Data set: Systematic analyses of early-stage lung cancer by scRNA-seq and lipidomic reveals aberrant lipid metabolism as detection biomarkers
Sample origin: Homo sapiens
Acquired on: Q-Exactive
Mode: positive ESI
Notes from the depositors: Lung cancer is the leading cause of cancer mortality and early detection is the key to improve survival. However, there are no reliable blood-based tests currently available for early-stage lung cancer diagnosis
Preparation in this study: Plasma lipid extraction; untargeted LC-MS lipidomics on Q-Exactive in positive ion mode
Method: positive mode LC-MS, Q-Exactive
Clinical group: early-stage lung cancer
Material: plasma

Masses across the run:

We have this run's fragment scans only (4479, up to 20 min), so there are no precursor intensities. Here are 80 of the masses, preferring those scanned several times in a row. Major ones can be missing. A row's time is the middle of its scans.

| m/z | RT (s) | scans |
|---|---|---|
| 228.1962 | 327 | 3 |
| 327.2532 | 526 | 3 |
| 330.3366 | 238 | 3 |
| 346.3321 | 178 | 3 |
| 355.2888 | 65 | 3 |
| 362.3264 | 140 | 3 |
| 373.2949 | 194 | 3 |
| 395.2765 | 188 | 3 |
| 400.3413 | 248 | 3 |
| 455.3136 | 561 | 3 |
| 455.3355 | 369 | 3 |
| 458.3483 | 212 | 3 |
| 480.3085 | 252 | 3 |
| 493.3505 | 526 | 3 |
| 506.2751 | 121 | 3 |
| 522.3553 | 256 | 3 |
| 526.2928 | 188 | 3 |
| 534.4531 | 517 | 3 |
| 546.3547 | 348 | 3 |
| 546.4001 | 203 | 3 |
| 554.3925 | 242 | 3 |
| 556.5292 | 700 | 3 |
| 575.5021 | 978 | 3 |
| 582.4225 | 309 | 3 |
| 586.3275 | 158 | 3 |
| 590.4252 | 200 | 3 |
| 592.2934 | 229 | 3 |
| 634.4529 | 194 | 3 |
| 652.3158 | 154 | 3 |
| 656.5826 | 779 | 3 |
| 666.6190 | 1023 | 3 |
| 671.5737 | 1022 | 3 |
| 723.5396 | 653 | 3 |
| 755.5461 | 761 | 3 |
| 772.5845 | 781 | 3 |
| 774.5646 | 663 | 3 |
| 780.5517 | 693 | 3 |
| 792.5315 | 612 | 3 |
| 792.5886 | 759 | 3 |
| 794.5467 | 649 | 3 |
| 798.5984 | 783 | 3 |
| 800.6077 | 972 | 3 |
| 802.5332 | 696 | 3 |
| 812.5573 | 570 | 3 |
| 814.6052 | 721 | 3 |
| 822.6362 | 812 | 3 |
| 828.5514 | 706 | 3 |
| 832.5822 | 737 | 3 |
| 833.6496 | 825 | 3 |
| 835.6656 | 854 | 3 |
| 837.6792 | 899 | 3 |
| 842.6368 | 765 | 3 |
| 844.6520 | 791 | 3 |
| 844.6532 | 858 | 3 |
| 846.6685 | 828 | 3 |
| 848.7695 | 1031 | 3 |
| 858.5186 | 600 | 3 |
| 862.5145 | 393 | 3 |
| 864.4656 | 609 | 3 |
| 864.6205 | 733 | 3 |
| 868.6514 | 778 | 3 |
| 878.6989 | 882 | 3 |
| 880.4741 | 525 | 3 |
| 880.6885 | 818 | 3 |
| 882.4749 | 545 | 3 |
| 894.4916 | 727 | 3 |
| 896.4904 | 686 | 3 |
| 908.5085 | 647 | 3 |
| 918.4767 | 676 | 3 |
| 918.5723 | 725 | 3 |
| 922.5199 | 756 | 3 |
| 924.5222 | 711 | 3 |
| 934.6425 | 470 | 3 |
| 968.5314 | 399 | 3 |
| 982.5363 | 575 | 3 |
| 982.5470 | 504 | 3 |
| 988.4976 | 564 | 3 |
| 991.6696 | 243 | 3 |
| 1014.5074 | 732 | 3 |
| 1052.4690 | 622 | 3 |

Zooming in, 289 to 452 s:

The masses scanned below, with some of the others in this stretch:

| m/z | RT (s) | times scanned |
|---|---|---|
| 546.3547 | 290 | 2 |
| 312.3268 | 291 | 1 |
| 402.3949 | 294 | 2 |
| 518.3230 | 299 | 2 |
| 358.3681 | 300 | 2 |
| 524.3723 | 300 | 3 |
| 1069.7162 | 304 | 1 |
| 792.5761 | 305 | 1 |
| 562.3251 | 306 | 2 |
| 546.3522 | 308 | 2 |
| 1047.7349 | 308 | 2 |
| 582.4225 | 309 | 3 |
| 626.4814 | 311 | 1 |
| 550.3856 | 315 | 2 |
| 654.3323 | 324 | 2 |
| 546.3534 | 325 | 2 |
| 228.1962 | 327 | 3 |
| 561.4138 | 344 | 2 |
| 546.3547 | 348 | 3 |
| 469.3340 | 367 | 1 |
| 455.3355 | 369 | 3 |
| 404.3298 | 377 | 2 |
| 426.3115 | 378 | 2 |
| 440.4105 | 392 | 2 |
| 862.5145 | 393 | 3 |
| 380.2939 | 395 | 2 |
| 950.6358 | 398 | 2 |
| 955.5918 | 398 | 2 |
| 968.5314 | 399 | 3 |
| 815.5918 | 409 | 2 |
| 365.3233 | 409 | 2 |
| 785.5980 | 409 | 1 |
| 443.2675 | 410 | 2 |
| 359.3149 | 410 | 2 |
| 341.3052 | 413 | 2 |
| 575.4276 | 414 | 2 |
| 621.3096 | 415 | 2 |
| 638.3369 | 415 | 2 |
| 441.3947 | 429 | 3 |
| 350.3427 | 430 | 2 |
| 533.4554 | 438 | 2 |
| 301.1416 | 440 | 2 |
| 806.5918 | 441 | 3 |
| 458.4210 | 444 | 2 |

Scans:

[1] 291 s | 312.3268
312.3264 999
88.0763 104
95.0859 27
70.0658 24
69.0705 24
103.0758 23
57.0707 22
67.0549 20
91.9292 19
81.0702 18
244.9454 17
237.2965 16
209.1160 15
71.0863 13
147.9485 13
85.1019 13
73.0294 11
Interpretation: The ion is C20H42NO+. Estimated probability 0.99.
Fragment ions:
  57.0707: C4H9+
  67.0549: C5H7+
  69.0705: C5H9+
  70.0658: C4H8N+
  71.0863: C5H11+
  81.0702: C6H9+
  85.1019: C6H13+
  88.0763: C4H10NO+
  95.0859: C7H11+
  312.3264: C20H42NO+ (precursor)
Candidates for C20H41NO [M+H]+, with the chance of each:
  0.06 4-hexadecylmorpholine, CCCCCCCCCCCCCCCCN1CCOCC1
  0.04 Icosanamide, CCCCCCCCCCCCCCCCCCCC(N)=O
  0.90 not listed

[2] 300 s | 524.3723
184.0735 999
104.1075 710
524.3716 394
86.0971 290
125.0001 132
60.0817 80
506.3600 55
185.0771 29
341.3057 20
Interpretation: Level 3: LPC 18:0 | C26H54NO7P | [M+H]+. The spectrum gives chain length, not branching or attachment site.
Fragment ions:
  60.0817: C3H10N+
  86.0971: C5H12N+
  104.1075: C5H14NO+
  125.0001: C2H6O4P+
  184.0735: C5H15NO4P+
  506.3600: C26H53NO6P+
  524.3716: C26H55NO7P+ (precursor)

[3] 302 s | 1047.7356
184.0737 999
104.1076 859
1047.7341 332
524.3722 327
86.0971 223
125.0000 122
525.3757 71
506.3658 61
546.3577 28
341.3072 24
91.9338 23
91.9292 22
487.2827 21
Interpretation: The ion is C52H109N2O14P2+. Estimated probability 0.99. Class: Glycerophospholipids.
Fragment ions:
  86.0971: C5H12N+
  104.1076: C5H14NO+
  125.0000: C2H6O4P+
  184.0737: C5H15NO4P+
  1047.7341: C52H109N2O14P2+ (precursor)

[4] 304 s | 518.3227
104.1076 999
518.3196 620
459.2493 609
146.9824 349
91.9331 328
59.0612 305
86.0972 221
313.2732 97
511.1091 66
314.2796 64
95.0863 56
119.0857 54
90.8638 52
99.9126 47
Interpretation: Level 3: C24H50NO7P | [M+Na]+ | LPC 16:0 or isomer. Compound class: lysophosphatidylcholine.
Fragment ions:
  86.0972: C5H12N+
  95.0863: C7H11+
  104.1076: C5H14NO+
  146.9824: C2H5NaO4P+
  313.2732: C19H37O3+
  459.2493: C21H41NaO7P+
  518.3196: C24H50NNaO7P+ (precursor)

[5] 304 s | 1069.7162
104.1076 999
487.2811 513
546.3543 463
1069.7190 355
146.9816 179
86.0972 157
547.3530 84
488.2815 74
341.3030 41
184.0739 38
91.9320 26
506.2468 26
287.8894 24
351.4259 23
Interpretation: The ion is C52H108N2NaO14P2+. Estimated probability 0.99. Class: Glycerophospholipids.
Fragment ions:
  86.0972: C5H12N+
  104.1076: C5H14NO+
  1069.7190: C52H108N2NaO14P2+ (precursor)

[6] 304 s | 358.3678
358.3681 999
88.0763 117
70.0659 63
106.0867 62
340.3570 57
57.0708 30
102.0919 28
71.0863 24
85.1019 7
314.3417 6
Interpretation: The ion is C22H48NO2+. Estimated probability 1.00.
Fragment ions:
  57.0708: C4H9+
  71.0863: C5H11+
  85.1019: C6H13+
  314.3417: C20H44NO+
  340.3570: C22H46NO+
  358.3681: C22H48NO2+ (precursor)

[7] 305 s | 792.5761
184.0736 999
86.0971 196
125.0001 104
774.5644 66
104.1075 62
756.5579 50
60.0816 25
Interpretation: [M+H]+ of PC 34:1;O2, C42H82NO10P. Estimated probability 0.94.
Fragment ions:
  86.0971: C5H12N+
  104.1075: C5H14NO+
  125.0001: C2H6O4P+
  184.0736: C5H15NO4P+
  756.5579: C42H79NO8P+
  774.5644: C42H81NO9P+

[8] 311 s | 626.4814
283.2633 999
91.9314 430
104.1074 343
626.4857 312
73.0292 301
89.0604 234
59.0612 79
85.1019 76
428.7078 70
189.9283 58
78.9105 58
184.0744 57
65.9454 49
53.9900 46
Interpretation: The ion is C32H68NO10+. Estimated probability 0.99. Class: Fatty Acyls.
Fragment ions:
  73.0292: C3H5O2+
  85.1019: C6H13+
  89.0604: C4H9O2+
  283.2633: C18H35O2+
  626.4857: C32H68NO10+ (precursor)

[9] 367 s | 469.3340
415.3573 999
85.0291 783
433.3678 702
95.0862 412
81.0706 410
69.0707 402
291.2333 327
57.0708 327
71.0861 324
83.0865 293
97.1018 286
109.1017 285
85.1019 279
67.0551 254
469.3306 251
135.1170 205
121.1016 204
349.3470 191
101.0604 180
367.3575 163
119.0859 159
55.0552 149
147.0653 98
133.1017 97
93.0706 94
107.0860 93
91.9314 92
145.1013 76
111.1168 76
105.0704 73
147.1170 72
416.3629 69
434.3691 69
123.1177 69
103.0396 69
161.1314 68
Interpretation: Small ions: 147.1170 C11H15+, 135.1170 C10H15+, 133.1017 C10H13+, 123.1177 C9H15+, 121.1016 C9H13+, 119.0859 C9H11+, 111.1168 C8H15+, 109.1017 C8H13+, 107.0860 C8H11+, 105.0704 C8H9+, 103.0396 C4H7O3+, 97.1018 C7H13+, 95.0862 C7H11+, 93.0706 C7H9+, 85.1019 C6H13+, 85.0291 C4H5O2+, 83.0865 C6H11+, 81.0706 C6H9+, 71.0861 C5H11+, 69.0707 C5H9+, 67.0551 C5H7+, 57.0708 C4H9+, 55.0552 C4H7+.

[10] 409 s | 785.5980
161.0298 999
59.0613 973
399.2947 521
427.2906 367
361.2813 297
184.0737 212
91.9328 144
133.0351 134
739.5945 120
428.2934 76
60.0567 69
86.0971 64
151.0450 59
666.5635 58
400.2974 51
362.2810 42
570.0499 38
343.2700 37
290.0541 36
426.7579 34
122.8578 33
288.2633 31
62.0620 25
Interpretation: Losses from the precursor: CH2O2 to 739.5945. Small ions: 86.0971 C5H12N+, 59.0613 C2H7N2+.

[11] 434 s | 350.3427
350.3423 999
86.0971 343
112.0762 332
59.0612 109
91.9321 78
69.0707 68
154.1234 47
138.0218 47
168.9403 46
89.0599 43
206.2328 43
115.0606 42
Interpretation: Ion C23H44NO+, likely [M+H]+ of C23H43NO; structure open. Estimated probability 0.83. Class: Piperidines.
Fragment ions:
  69.0707: C5H9+
  86.0971: C5H12N+
  112.0762: C6H10NO+
  154.1234: C9H16NO+
  350.3423: C23H44NO+ (precursor)

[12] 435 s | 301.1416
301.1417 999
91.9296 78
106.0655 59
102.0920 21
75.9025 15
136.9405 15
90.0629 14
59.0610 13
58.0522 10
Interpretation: Small ions: 106.0655 C7H8N+, 59.0610 C2H7N2+.

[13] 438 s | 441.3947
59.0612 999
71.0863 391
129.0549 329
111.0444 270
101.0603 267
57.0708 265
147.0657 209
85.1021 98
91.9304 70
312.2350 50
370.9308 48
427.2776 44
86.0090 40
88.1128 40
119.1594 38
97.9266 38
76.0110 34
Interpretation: Ion C27H53O4+, likely [M+H]+ of C27H52O4; structure open. Estimated probability 0.89. Class: Fatty Acyls.
Fragment ions:
  57.0708: C4H9+
  71.0863: C5H11+
  85.1021: C6H13+
  101.0603: C5H9O2+
  111.0444: C6H7O2+
  129.0549: C6H9O3+
  147.0657: C6H11O4+
Candidates for C27H52O4 [M+H]+, with the chance of each:
  0.14 CCCCCCCCCCCCCOC(=O)CCCCC(=O)OCCCCCCCC (in silico)
  0.86 not listed

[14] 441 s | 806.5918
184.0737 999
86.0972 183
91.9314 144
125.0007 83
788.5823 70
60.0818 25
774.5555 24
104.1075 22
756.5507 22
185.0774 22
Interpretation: A weak lead: PC 35:1;O2, C43H84NO10P, [M+H]+. Estimated probability 0.57.
Fragment ions:
  86.0972: C5H12N+
  125.0007: C2H6O4P+
  184.0737: C5H15NO4P+
  788.5823: C43H83NO9P+

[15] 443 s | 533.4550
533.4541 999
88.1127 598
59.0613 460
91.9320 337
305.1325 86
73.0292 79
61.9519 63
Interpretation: The ion is C32H62NaO4+. Another ion of the same compound would help confirm this. Much of the strong signal is not assigned to this ion.

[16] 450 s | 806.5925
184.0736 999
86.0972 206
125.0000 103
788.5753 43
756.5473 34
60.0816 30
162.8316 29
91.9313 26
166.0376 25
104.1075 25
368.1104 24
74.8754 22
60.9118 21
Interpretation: A weak lead: PC 35:1;O2, C43H84NO10P, [M+H]+. Estimated probability 0.57.
Fragment ions:
  86.0972: C5H12N+
  125.0000: C2H6O4P+
  184.0736: C5H15NO4P+

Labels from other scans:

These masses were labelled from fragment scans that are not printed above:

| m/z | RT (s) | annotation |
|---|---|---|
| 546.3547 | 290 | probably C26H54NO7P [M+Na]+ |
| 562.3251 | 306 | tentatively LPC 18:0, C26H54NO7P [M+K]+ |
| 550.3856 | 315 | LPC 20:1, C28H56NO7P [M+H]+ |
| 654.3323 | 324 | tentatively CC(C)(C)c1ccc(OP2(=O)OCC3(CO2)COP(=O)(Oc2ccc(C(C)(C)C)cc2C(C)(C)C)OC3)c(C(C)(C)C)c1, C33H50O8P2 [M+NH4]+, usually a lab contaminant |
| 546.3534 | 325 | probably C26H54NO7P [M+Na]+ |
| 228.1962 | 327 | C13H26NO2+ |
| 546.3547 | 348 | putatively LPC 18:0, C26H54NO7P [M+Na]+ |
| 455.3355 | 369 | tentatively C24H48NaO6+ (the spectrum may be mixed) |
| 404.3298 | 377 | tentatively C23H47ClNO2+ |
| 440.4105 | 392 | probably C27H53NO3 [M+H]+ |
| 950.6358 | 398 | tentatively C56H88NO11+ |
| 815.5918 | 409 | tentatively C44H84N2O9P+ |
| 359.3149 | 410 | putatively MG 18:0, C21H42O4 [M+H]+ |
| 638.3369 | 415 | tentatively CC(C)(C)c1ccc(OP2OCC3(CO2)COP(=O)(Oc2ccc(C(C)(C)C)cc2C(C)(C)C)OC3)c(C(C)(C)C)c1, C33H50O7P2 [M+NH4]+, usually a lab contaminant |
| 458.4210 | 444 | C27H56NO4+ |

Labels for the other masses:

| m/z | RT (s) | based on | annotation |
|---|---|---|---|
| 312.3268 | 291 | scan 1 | C20H42NO+ |
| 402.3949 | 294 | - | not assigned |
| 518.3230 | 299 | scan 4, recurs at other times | tentatively LPC 16:0 or an isomer, C24H50NO7P [M+Na]+ (perhaps background, or a peak's tail) |
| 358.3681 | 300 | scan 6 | C22H48NO2+ |
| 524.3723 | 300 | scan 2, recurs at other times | LPC 18:0, C26H54NO7P [M+H]+ (perhaps background, or a peak's tail) |
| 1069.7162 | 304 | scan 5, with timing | probably [2M+Na]+ of the molecule that gives 562.3251 (tentatively LPC 18:0) |
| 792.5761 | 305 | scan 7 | PC 34:1;O2, C42H82NO10P [M+H]+ |
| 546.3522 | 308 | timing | probably [M+Na]+ of the molecule that gives 562.3251 (tentatively LPC 18:0) |
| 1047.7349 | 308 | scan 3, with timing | probably [2M+H]+ of the molecule that gives 562.3251 (tentatively LPC 18:0) |
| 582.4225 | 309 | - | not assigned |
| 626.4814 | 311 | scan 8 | C32H68NO10+ |
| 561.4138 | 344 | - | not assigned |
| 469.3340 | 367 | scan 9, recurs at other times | not assigned (perhaps background, or a peak's tail) |
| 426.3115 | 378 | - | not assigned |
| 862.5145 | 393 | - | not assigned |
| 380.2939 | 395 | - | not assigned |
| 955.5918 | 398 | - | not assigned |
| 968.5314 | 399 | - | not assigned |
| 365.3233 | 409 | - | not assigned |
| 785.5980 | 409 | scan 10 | not assigned |
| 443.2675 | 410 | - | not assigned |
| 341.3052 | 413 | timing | probably [M+H-H2O]+ of the molecule that gives 359.3149 (putatively MG 18:0) |
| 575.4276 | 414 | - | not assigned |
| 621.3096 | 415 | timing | probably [M+H]+ of the molecule that gives 638.3369 (C33H50O7P2), usually a lab contaminant |
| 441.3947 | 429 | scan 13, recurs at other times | probably C27H52O4 [M+H]+ (perhaps background, or a peak's tail) |
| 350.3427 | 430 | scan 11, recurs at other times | probably C23H43NO [M+H]+ (perhaps background, or a peak's tail) |
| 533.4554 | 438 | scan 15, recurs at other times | probably C32H62NaO4+ (the spectrum may be mixed) (perhaps background, or a peak's tail) |
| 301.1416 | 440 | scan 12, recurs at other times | not assigned (perhaps background, or a peak's tail) |
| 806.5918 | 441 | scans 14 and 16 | tentatively PC 35:1;O2, C43H84NO10P [M+H]+ |

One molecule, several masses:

- At 306 s, 4 masses probably come from one molecule, tentatively LPC 18:0 (C26H54NO7P): 562.3251 [M+K]+, 546.3522 [M+Na]+, 1047.7349 [2M+H]+ and 1069.7162 [2M+Na]+.
- At 410 s, 2 masses probably come from one molecule, putatively MG 18:0 (C21H42O4): 359.3149 [M+H]+ and 341.3052 [M+H-H2O]+.
- At 415 s, 2 masses probably come from one molecule, tentatively CC(C)(C)c1ccc(OP2OCC3(CO2)COP(=O)(Oc2ccc(C(C)(C)C)cc2C(C)(C)C)OC3)c(C(C)(C)C)c1 (C33H50O7P2), usually a lab contaminant: 638.3369 [M+NH4]+ and 621.3096 [M+H]+.